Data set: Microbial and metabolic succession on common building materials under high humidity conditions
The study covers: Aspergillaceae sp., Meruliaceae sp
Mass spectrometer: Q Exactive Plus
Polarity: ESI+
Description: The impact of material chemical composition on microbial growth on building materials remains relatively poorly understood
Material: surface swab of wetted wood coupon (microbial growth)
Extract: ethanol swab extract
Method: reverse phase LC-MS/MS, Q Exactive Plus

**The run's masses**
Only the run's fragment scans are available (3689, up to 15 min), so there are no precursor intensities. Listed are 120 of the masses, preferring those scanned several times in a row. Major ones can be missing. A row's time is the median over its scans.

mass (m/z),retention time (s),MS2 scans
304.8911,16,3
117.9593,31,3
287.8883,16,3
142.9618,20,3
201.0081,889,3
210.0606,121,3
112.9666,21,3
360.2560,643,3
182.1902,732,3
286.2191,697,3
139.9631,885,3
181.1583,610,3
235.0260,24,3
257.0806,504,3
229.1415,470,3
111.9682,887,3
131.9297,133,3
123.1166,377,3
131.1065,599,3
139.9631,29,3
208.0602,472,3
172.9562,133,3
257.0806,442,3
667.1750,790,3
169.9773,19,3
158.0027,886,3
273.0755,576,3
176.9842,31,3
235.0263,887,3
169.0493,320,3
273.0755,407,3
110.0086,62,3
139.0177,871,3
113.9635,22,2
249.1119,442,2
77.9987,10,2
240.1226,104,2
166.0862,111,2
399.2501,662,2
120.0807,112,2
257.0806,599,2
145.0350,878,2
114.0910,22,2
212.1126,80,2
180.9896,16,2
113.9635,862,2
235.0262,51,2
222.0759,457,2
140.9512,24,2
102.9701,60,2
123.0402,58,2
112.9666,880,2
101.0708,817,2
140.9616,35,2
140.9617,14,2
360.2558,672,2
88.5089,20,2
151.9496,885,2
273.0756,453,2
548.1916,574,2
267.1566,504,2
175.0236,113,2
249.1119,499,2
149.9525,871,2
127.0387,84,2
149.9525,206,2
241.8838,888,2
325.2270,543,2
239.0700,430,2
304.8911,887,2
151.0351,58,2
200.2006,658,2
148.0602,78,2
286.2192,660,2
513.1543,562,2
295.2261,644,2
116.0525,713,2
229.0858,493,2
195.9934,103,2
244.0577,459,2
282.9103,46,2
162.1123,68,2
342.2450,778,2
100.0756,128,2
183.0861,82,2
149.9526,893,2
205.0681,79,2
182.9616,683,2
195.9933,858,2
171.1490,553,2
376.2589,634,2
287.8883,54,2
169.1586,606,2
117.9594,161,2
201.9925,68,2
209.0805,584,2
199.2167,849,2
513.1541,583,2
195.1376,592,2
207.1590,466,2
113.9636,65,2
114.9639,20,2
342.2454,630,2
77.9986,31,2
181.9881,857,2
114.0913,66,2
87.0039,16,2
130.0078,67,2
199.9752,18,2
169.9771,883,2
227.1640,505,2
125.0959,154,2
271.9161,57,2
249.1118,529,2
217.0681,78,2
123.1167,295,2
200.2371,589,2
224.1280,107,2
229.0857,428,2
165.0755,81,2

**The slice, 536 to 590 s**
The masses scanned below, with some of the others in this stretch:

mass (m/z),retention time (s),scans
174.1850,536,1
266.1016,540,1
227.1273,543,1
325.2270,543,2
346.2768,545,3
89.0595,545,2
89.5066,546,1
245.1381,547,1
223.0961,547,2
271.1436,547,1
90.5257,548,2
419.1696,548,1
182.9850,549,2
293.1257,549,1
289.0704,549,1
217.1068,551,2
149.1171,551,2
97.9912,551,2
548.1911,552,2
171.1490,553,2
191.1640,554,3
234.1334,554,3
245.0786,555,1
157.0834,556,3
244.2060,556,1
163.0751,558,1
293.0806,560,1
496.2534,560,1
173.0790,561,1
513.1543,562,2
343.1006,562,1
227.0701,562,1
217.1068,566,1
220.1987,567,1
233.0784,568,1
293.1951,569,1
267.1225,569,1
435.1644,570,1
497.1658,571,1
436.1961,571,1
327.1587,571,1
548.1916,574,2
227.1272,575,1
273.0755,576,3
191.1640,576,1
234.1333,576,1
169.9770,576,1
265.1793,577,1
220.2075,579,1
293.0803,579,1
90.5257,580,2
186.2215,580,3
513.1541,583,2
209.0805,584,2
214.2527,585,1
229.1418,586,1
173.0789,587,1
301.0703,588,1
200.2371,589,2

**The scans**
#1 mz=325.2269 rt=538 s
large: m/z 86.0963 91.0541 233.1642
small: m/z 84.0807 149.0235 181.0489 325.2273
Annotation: Denatonium, CC[N+](CC)(CC(=O)Nc1c(C)cccc1C)Cc1ccccc1; C21H29N2O, [M]+. No standard was run.
Structure candidates for C21H29N2O [M]+, most likely first: Denatonium, CC[N+](CC)(CC(=O)Nc1c(C)cccc1C)Cc1ccccc1: 0.90 | something else: 0.10
Peak assignments: 84.0807 C5H10N+ | 86.0963 C5H12N+ | 91.0541 C7H7+ benzyl/tropylium | 233.1642 C14H21N2O+ (loss of C7H8) | 325.2273 C21H29N2O+ precursor

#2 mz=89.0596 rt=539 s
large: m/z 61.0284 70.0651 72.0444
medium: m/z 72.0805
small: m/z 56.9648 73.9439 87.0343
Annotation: Neutral losses: C2H4 to 61.0284. Low-mass fragments fit 61.0284 C2H5O2+.

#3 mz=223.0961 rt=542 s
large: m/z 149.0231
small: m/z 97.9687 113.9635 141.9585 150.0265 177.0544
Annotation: Tentatively Diethyl phthalate, CCOC(=O)c1ccccc1C(=O)OCC (C12H14O4, [M+H]+). Likely class: Benzene and substituted derivatives.
Structure candidates for C12H14O4 [M+H]+, most likely first: Diethyl phthalate, CCOC(=O)c1ccccc1C(=O)OCC: 0.63 | something else: 0.37
Peak assignments: 149.0231 C8H5O3+ (loss of C4H10O) | 177.0544 C10H9O3+ (loss of C2H6O)

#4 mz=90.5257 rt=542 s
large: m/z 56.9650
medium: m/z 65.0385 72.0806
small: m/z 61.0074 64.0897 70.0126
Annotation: Unassigned.

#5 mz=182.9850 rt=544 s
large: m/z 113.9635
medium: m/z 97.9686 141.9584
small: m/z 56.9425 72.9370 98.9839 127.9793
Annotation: Reads as inorganic or metal-containing ion.

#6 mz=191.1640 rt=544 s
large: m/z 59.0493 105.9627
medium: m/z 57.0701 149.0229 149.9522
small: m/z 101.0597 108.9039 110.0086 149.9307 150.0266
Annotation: Ion C10H23O3+, likely [M+H]+ of C10H22O3; structure open. Much of the strong signal is not assigned to this ion.

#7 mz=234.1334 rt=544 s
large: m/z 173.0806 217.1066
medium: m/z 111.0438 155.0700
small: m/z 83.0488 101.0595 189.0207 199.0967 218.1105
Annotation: Composition C10H20NO5+; not identified further.
Peak assignments: 83.0488 C5H7O+ | 101.0595 C5H9O2+ | 111.0438 C6H7O2+ | 155.0700 C8H11O3+ | 173.0806 C8H13O4+ (loss of C2H7NO) | 199.0967 C10H15O4+ (loss of H2O + NH3) | 217.1066 C10H17O5+ (loss of NH3)

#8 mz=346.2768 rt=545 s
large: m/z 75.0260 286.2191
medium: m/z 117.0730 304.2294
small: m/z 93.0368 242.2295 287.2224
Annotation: Neutral losses: C3H6 to 304.2294. Ranked ion formulas (unconfirmed): C19H40NO2S+ 0.22.

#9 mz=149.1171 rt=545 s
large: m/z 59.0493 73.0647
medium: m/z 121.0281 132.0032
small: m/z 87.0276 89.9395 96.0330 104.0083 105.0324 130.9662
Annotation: Ion C7H17O3+, likely [M+H]+ of C7H16O3; structure open. Likely class: Organooxygen compounds.
Structure candidates for C7H16O3 [M+H]+, most likely first: 1-(1-methoxypropan-2-yloxy)propan-2-ol, COCC(C)OCC(C)O: 0.08 | 2-(2-methoxypropoxy)propan-1-ol, COC(C)COC(C)CO: 0.03 | 1-(2-methoxypropoxy)propan-2-ol, COC(C)COCC(C)O: 0.03 | something else: 0.86
Peak assignments: 59.0493 C3H7O+ (loss of C4H10O2) | 73.0647 C4H9O+ (loss of C3H8O2)

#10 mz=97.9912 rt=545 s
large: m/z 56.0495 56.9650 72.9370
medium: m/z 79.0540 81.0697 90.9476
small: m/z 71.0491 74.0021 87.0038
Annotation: Unassigned.

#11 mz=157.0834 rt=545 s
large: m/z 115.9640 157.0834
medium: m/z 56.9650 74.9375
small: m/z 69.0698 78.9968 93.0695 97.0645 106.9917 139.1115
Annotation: Ion formula probably C6H14NaO3+. This scan alone may not settle the call. Much of the strong signal is not assigned to this ion.

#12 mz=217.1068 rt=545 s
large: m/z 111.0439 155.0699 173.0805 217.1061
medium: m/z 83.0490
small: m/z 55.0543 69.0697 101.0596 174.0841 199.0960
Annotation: Composition C10H17O5+; not identified further.
Peak assignments: 55.0543 C4H7+ | 69.0697 C5H9+ | 83.0490 C5H7O+ | 101.0596 C5H9O2+ | 111.0439 C6H7O2+ | 155.0699 C8H11O3+ (loss of C2H6O2) | 173.0805 C8H13O4+ (loss of C2H4O) | 199.0960 C10H15O4+ (loss of H2O) | 217.1061 C10H17O5+ precursor

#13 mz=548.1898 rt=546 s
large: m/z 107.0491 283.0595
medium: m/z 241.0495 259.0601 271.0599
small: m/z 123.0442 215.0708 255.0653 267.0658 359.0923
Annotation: Ion C30H30NO9+, likely [M+NH4]+ of C30H26O9; structure open.
Peak assignments: 107.0491 C7H7O+ | 123.0442 C7H7O2+ | 215.0708 C13H11O3+ | 241.0495 C14H9O4+ | 255.0653 C15H11O4+ | 259.0601 C14H11O5+ | 267.0658 C16H11O4+ | 271.0599 C15H11O5+ | 283.0595 C16H11O5+ | 359.0923 C22H15O5+

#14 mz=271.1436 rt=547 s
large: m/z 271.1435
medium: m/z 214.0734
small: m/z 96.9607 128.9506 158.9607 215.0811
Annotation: Ion C16H19N2O2+, likely [M+H]+ of C16H18N2O2; structure open.
Structure candidates for C16H18N2O2 [M+H]+, most likely first: Quinocitrinine B, CCC(C)C1NC(=O)c2cc3ccc(=O)cc-3n(C)c21: 0.42 | Quinolactacin E, CC(C)CC1NC(=O)c2c1n(C)c1ccccc1c2=O: 0.06 | something else: 0.52
Peak assignments: 214.0734 C12H10N2O2+• | 215.0811 C12H11N2O2+ (loss of C4H8) | 271.1435 C16H19N2O2+ precursor

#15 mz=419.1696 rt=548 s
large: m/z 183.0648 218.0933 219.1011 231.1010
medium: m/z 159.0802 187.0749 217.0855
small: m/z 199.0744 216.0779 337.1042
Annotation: Ion C22H27O8+, likely [M+H]+ of C22H26O8; structure open.
Peak assignments: 159.0802 C11H11O+ | 183.0648 C9H11O4+ | 187.0749 C12H11O2+ | 199.0744 C13H11O2+ | 216.0779 C13H12O3+• | 217.0855 C13H13O3+ | 218.0933 C13H14O3+• | 219.1011 C13H15O3+ | 231.1010 C14H15O3+

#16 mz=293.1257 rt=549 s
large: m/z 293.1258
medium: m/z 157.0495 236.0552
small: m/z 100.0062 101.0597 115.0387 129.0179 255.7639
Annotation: Appears at about the same time as scan 14, and the two masses fit one molecule, C16H18N2O2, as [M+H]+ there and [M+Na]+ here. Tentatively Quinolactacin A, CCC(C)C1N=C(O)c2c1n(C)c1ccccc1c2=O (C16H18N2O2, [M+Na]+).
Structure candidates for C16H18N2O2 [M+Na]+, most likely first: Quinolactacin A, CCC(C)C1N=C(O)c2c1n(C)c1ccccc1c2=O: 0.69 | something else: 0.31
Peak assignments: 101.0597 C5H9O2+ | 115.0387 C6H6NNa+• | 129.0179 C6H4NNaO+• | 157.0495 C8H8NNaO+• | 236.0552 C12H9N2NaO2+• | 293.1258 C16H18N2NaO2+ precursor

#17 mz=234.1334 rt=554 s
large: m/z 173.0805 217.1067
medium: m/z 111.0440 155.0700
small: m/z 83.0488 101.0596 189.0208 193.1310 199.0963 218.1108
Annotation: Composition C10H20NO5+; not identified further.
Peak assignments: 83.0488 C5H7O+ | 101.0596 C5H9O2+ | 111.0440 C6H7O2+ | 155.0700 C8H11O3+ | 173.0805 C8H13O4+ (loss of C2H7NO) | 199.0963 C10H15O4+ (loss of H2O + NH3) | 217.1067 C10H17O5+ (loss of NH3)

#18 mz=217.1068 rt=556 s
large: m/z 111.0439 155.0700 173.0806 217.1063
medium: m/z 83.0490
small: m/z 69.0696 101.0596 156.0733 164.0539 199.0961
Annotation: Composition C10H17O5+; not identified further.
Peak assignments: 69.0696 C5H9+ | 83.0490 C5H7O+ | 101.0596 C5H9O2+ | 111.0439 C6H7O2+ | 155.0700 C8H11O3+ (loss of C2H6O2) | 173.0806 C8H13O4+ (loss of C2H4O) | 199.0961 C10H15O4+ (loss of H2O) | 217.1063 C10H17O5+ precursor

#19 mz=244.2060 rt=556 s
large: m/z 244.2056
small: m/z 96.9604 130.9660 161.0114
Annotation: Ion formula probably C17H26N+.

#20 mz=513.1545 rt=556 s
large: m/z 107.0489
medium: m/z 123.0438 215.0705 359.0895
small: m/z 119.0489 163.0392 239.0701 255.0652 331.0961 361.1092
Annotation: Ion C30H25O8+, likely [M+H]+ of C30H24O8; structure open.
Peak assignments: 107.0489 C7H7O+ | 119.0489 C8H7O+ | 123.0438 C7H7O2+ | 163.0392 C9H7O3+ | 215.0705 C13H11O3+ | 239.0701 C15H11O3+ | 255.0652 C15H11O4+ | 331.0961 C21H15O4+ | 359.0895 C22H15O5+

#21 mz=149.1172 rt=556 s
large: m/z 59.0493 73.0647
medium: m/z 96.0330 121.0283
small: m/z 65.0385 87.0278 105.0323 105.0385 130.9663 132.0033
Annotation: Ion C7H17O3+, likely [M+H]+ of C7H16O3; structure open.
Structure candidates for C7H16O3 [M+H]+, most likely first: 1-(1-methoxypropan-2-yloxy)propan-2-ol, COCC(C)OCC(C)O: 0.08 | 2-(2-methoxypropoxy)propan-1-ol, COC(C)COC(C)CO: 0.03 | 1-(2-methoxypropoxy)propan-2-ol, COC(C)COCC(C)O: 0.03 | something else: 0.86
Peak assignments: 59.0493 C3H7O+ (loss of C4H10O2) | 65.0385 C5H5+ | 73.0647 C4H9O+ (loss of C3H8O2)

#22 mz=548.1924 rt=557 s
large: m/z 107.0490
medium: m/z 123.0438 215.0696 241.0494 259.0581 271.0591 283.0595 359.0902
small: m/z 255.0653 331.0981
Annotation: Ion C30H30NO9+, likely [M+NH4]+ of C30H26O9; structure open.
Peak assignments: 107.0490 C7H7O+ | 123.0438 C7H7O2+ | 215.0696 C13H11O3+ | 241.0494 C14H9O4+ | 255.0653 C15H11O4+ | 271.0591 C15H11O5+ | 283.0595 C16H11O5+ | 359.0902 C22H15O5+

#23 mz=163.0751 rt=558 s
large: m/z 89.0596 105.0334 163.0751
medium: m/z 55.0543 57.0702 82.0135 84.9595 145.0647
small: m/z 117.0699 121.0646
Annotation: Composition C10H11O2+; not identified further.
Peak assignments: 55.0543 C4H7+ | 105.0334 C7H5O+ (loss of C3H6O) | 117.0699 C9H9+ (loss of CH2O2) | 121.0646 C8H9O+ (loss of C2H2O) | 145.0647 C10H9O+ (loss of H2O) | 163.0751 C10H11O2+ precursor

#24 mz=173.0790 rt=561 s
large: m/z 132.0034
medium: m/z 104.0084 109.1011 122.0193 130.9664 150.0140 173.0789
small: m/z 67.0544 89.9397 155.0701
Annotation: Ion formula probably C6H14NaO4+. The call may need more than this one scan. Much of the strong signal is not assigned to this ion.

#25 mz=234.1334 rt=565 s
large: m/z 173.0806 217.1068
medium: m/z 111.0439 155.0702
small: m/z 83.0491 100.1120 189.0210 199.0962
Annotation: Composition C10H20NO5+; not identified further.
Peak assignments: 83.0491 C5H7O+ | 111.0439 C6H7O2+ | 155.0702 C8H11O3+ | 173.0806 C8H13O4+ (loss of C2H7NO) | 199.0962 C10H15O4+ (loss of H2O + NH3) | 217.1068 C10H17O5+ (loss of NH3)

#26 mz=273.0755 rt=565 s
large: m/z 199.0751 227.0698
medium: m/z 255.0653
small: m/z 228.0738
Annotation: Ion C15H13O5+, likely [M+H]+ of C15H12O5; structure open.
Structure candidates for C15H12O5 [M+H]+, most likely first: Garbanzol, O=C1c2ccc(O)cc2OC(c2ccc(O)cc2)C1O: 0.48 | 2,7,4'-trihydroxyisoflavanone, O=C1c2ccc(O)cc2OC(O)C1c1ccc(O)cc1: 0.04 | something else: 0.48
Peak assignments: 199.0751 C13H11O2+ (loss of C2H2O3) | 227.0698 C14H11O3+ (loss of CH2O2) | 255.0653 C15H11O4+ (loss of H2O)

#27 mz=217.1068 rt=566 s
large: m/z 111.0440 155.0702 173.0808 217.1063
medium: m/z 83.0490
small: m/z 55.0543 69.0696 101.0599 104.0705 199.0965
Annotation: Composition C10H17O5+; not identified further.
Peak assignments: 55.0543 C4H7+ | 69.0696 C5H9+ | 83.0490 C5H7O+ | 101.0599 C5H9O2+ | 111.0440 C6H7O2+ | 155.0702 C8H11O3+ (loss of C2H6O2) | 173.0808 C8H13O4+ (loss of C2H4O) | 199.0965 C10H15O4+ (loss of H2O) | 217.1063 C10H17O5+ precursor

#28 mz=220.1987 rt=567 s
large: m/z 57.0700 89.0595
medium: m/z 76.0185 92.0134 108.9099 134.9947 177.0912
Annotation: Ion C12H27O3+, likely [M+H]+ of C12H26O3; structure open. The selected precursor is its M+1 isotope peak.

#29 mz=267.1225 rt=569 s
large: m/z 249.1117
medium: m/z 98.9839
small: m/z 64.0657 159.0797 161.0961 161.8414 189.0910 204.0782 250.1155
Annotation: Ion C14H19O5+, likely [M+H]+ of C14H18O5; structure open.
Peak assignments: 159.0797 C11H11O+ | 161.0961 C11H13O+ | 189.0910 C12H13O2+ (loss of C2H6O3) | 249.1117 C14H17O4+ (loss of H2O)

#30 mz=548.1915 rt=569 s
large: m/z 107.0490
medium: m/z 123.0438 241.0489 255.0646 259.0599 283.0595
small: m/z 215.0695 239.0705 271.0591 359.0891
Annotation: Ion C30H30NO9+, likely [M+NH4]+ of C30H26O9; structure open.
Peak assignments: 107.0490 C7H7O+ | 123.0438 C7H7O2+ | 215.0695 C13H11O3+ | 239.0705 C15H11O3+ | 241.0489 C14H9O4+ | 255.0646 C15H11O4+ | 259.0599 C14H11O5+ | 271.0591 C15H11O5+ | 283.0595 C16H11O5+

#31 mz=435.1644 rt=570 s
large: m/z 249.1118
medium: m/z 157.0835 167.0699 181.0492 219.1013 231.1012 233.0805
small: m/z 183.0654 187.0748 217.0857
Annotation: Ion C22H27O9+, likely [M+H]+ of C22H26O9; structure open.
Peak assignments: 167.0699 C9H11O3+ | 181.0492 C9H9O4+ | 183.0654 C9H11O4+ | 187.0748 C12H11O2+ | 217.0857 C13H13O3+ | 219.1013 C13H15O3+ | 231.1012 C14H15O3+ | 233.0805 C13H13O4+ | 249.1118 C14H17O4+

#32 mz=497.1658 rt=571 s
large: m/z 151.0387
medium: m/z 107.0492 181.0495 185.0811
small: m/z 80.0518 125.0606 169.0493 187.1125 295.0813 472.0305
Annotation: Ion C23H29O12+, likely [M+H]+ of C23H28O12; structure open.
Structure candidates for C23H28O12 [M+H]+, most likely first: COc1cc(C(=O)OCC2OC(Oc3cc(OC)c(OC)c(OC)c3)C(O)C(O)C2O)ccc1O: 0.52 | something else: 0.48
Peak assignments: 107.0492 C7H7O+ | 151.0387 C8H7O3+ | 169.0493 C8H9O4+ | 181.0495 C9H9O4+ | 185.0811 C9H13O4+ | 295.0813 C14H15O7+

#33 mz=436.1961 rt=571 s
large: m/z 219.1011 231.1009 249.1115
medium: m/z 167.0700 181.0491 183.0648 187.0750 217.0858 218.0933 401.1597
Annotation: Ion C22H30NO8+, likely [M+NH4]+ of C22H26O8; structure open.
Peak assignments: 167.0700 C9H11O3+ | 181.0491 C9H9O4+ | 183.0648 C9H11O4+ | 187.0750 C12H11O2+ | 217.0858 C13H13O3+ | 218.0933 C13H14O3+• | 219.1011 C13H15O3+ | 231.1009 C14H15O3+ | 249.1115 C14H17O4+ | 401.1597 C22H25O7+ (loss of H2O + NH3)

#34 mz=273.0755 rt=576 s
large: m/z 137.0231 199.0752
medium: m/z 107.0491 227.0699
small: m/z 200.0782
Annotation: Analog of Dihydrorobinetin (O=C1c2ccc(O)cc2OC(c2cc(O)c(O)c(O)c2)C1O); mass difference -31.9898, -O2. Formula C15H12O5, [M+H]+. Reads as two oxygens fewer. Treat the relationship as a lead only.
Peak assignments: 107.0491 C7H7O+ | 137.0231 C7H5O3+ | 199.0752 C13H11O2+ (loss of C2H2O3) | 227.0699 C14H11O3+ (loss of CH2O2)

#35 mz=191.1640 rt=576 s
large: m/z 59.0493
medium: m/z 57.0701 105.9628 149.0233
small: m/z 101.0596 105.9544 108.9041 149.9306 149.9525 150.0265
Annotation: Ion C10H23O3+, likely [M+H]+ of C10H22O3; structure open.
Structure candidates for C10H22O3 [M+H]+, most likely first: 1-(1-butoxypropan-2-yloxy)propan-2-ol, CCCCOCC(C)OCC(C)O: 0.20 | 2-(2-butoxypropoxy)propan-1-ol, CCCCOC(C)COC(C)CO: 0.04 | something else: 0.76
Peak assignments: 57.0701 C4H9+ | 59.0493 C3H7O+ | 101.0596 C5H9O2+

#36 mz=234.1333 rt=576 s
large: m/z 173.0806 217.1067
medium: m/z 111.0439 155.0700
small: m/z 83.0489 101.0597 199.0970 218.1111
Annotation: Composition C10H20NO5+; not identified further.
Peak assignments: 83.0489 C5H7O+ | 101.0597 C5H9O2+ | 111.0439 C6H7O2+ | 155.0700 C8H11O3+ | 173.0806 C8H13O4+ (loss of C2H7NO) | 199.0970 C10H15O4+ (loss of H2O + NH3) | 217.1067 C10H17O5+ (loss of NH3)

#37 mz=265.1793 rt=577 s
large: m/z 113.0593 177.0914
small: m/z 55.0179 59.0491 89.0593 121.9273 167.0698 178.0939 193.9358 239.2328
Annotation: Composition C16H25O3+; not identified further.
Peak assignments: 55.0179 C3H3O+ | 59.0491 C3H7O+ | 113.0593 C6H9O2+ | 167.0698 C9H11O3+ (loss of C7H14) | 177.0914 C11H13O2+ (loss of C5H12O)

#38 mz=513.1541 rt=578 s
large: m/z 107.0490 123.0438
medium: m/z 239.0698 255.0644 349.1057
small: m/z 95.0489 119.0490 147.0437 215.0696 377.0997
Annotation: Ion C30H25O8+, likely [M+H]+ of C30H24O8; structure open.
Peak assignments: 95.0489 C6H7O+ | 107.0490 C7H7O+ | 119.0490 C8H7O+ | 123.0438 C7H7O2+ | 147.0437 C9H7O2+ | 215.0696 C13H11O3+ | 239.0698 C15H11O3+ | 255.0644 C15H11O4+ | 349.1057 C21H17O5+

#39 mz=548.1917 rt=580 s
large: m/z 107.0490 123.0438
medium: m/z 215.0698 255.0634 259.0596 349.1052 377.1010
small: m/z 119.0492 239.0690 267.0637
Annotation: Ion C30H30NO9+, likely [M+NH4]+ of C30H26O9; structure open.
Peak assignments: 107.0490 C7H7O+ | 119.0492 C8H7O+ | 123.0438 C7H7O2+ | 215.0698 C13H11O3+ | 239.0690 C15H11O3+ | 259.0596 C14H11O5+ | 267.0637 C16H11O4+ | 349.1052 C21H17O5+ | 377.1010 C22H17O6+

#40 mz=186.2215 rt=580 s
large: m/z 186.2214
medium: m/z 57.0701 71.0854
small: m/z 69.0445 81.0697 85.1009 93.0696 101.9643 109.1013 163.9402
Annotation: Composition C12H28N+; not identified further.
Peak assignments: 57.0701 C4H9+ | 71.0854 C5H11+ | 85.1009 C6H13+ | 186.2214 C12H28N+ precursor

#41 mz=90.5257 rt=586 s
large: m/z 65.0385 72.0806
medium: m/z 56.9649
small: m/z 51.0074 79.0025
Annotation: Unassigned.

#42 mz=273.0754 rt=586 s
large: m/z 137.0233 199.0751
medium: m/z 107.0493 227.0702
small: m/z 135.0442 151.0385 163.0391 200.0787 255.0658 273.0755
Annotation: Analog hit: Dihydrorobinetin | O=C1c2ccc(O)cc2OC(c2cc(O)c(O)c(O)c2)C1O | [M+H]+ | delta -31.9898 | -O2. Formula C15H12O5, [M+H]+. Suggests two oxygens fewer. Treat the relationship as a lead only.
Peak assignments: 107.0493 C7H7O+ | 135.0442 C8H7O2+ | 137.0233 C7H5O3+ | 151.0385 C8H7O3+ | 163.0391 C9H7O3+ | 199.0751 C13H11O2+ (loss of C2H2O3) | 227.0702 C14H11O3+ (loss of CH2O2) | 255.0658 C15H11O4+ (loss of H2O) | 273.0755 C15H13O5+ precursor

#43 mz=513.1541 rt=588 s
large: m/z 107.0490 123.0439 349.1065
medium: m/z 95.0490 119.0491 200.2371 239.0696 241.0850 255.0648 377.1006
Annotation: Ion C30H25O8+, likely [M+H]+ of C30H24O8; structure open.
Peak assignments: 95.0490 C6H7O+ | 107.0490 C7H7O+ | 119.0491 C8H7O+ | 123.0439 C7H7O2+ | 239.0696 C15H11O3+ | 241.0850 C15H13O3+ | 255.0648 C15H11O4+ | 349.1065 C21H17O5+ | 377.1006 C22H17O6+

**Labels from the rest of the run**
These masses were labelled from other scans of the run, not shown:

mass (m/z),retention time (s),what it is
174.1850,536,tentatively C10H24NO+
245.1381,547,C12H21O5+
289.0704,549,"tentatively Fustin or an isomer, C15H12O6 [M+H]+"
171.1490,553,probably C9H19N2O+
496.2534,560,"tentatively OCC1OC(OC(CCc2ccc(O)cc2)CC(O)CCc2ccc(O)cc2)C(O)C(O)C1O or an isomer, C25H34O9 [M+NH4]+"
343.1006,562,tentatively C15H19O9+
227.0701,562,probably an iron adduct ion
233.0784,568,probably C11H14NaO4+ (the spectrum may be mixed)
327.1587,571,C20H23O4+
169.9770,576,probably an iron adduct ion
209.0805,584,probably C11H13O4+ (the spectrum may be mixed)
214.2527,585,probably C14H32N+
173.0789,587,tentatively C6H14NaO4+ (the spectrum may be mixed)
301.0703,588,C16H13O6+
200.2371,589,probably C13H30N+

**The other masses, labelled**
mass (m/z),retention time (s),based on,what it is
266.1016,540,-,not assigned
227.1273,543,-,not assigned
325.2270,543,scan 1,"Denatonium, C21H29N2O [M]+, usually a lab contaminant"
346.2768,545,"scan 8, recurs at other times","not assigned (perhaps background, or a peak's tail)"
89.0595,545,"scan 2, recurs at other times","not assigned (perhaps background, or a peak's tail)"
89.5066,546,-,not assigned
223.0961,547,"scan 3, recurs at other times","tentatively Diethyl phthalate, C12H14O4 [M+H]+, usually a lab contaminant (perhaps background, or a peak's tail)"
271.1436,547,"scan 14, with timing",probably [M+H]+ of the molecule that gives 293.1257 (tentatively Quinolactacin A)
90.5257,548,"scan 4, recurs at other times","not assigned (perhaps background, or a peak's tail)"
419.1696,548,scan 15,probably C22H26O8 [M+H]+
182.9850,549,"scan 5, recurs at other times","probably an inorganic or metal-containing ion (perhaps background, or a peak's tail)"
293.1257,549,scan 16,"tentatively Quinolactacin A, C16H18N2O2 [M+Na]+"
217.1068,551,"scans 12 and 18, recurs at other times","C10H17O5+ (perhaps background, or a peak's tail)"
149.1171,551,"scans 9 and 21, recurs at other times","probably C7H16O3 [M+H]+ (perhaps background, or a peak's tail)"
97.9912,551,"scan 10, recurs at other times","not assigned (perhaps background, or a peak's tail)"
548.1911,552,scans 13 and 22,probably C30H26O9 [M+NH4]+
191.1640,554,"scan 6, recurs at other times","probably C10H22O3 [M+H]+ (the spectrum may be mixed) (perhaps background, or a peak's tail)"
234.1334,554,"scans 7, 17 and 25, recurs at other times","C10H20NO5+ (perhaps background, or a peak's tail)"
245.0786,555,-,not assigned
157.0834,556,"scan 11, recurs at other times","tentatively C6H14NaO3+ (the spectrum may be mixed) (perhaps background, or a peak's tail)"
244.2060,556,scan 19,tentatively C17H26N+
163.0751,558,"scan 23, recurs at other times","C10H11O2+ (perhaps background, or a peak's tail)"
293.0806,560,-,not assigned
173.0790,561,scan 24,tentatively C6H14NaO4+ (the spectrum may be mixed)
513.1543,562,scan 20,probably C30H24O8 [M+H]+
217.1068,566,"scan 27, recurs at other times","C10H17O5+ (perhaps background, or a peak's tail)"
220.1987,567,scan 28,perhaps an isotope peak of C12H27O3+
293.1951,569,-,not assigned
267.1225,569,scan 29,probably C14H18O5 [M+H]+
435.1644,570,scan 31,probably C22H26O9 [M+H]+
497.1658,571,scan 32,probably C23H28O12 [M+H]+
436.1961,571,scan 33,probably C22H26O8 [M+NH4]+
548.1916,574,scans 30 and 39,probably C30H26O9 [M+NH4]+
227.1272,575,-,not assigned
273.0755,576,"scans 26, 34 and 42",probably C15H12O5 [M+H]+
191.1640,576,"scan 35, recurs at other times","probably C10H22O3 [M+H]+ (perhaps background, or a peak's tail)"
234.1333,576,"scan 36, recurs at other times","C10H20NO5+ (perhaps background, or a peak's tail)"
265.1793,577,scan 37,C16H25O3+
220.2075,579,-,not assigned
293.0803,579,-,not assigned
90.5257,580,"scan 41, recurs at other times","not assigned (perhaps background, or a peak's tail)"
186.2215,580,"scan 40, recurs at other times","C12H28N+ (perhaps background, or a peak's tail)"
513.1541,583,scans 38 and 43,probably C30H24O8 [M+H]+
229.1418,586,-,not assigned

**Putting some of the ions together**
- At 549 s, 2 masses probably come from one molecule, tentatively Quinolactacin A (C16H18N2O2): 293.1257 [M+Na]+ and 271.1436 [M+H]+.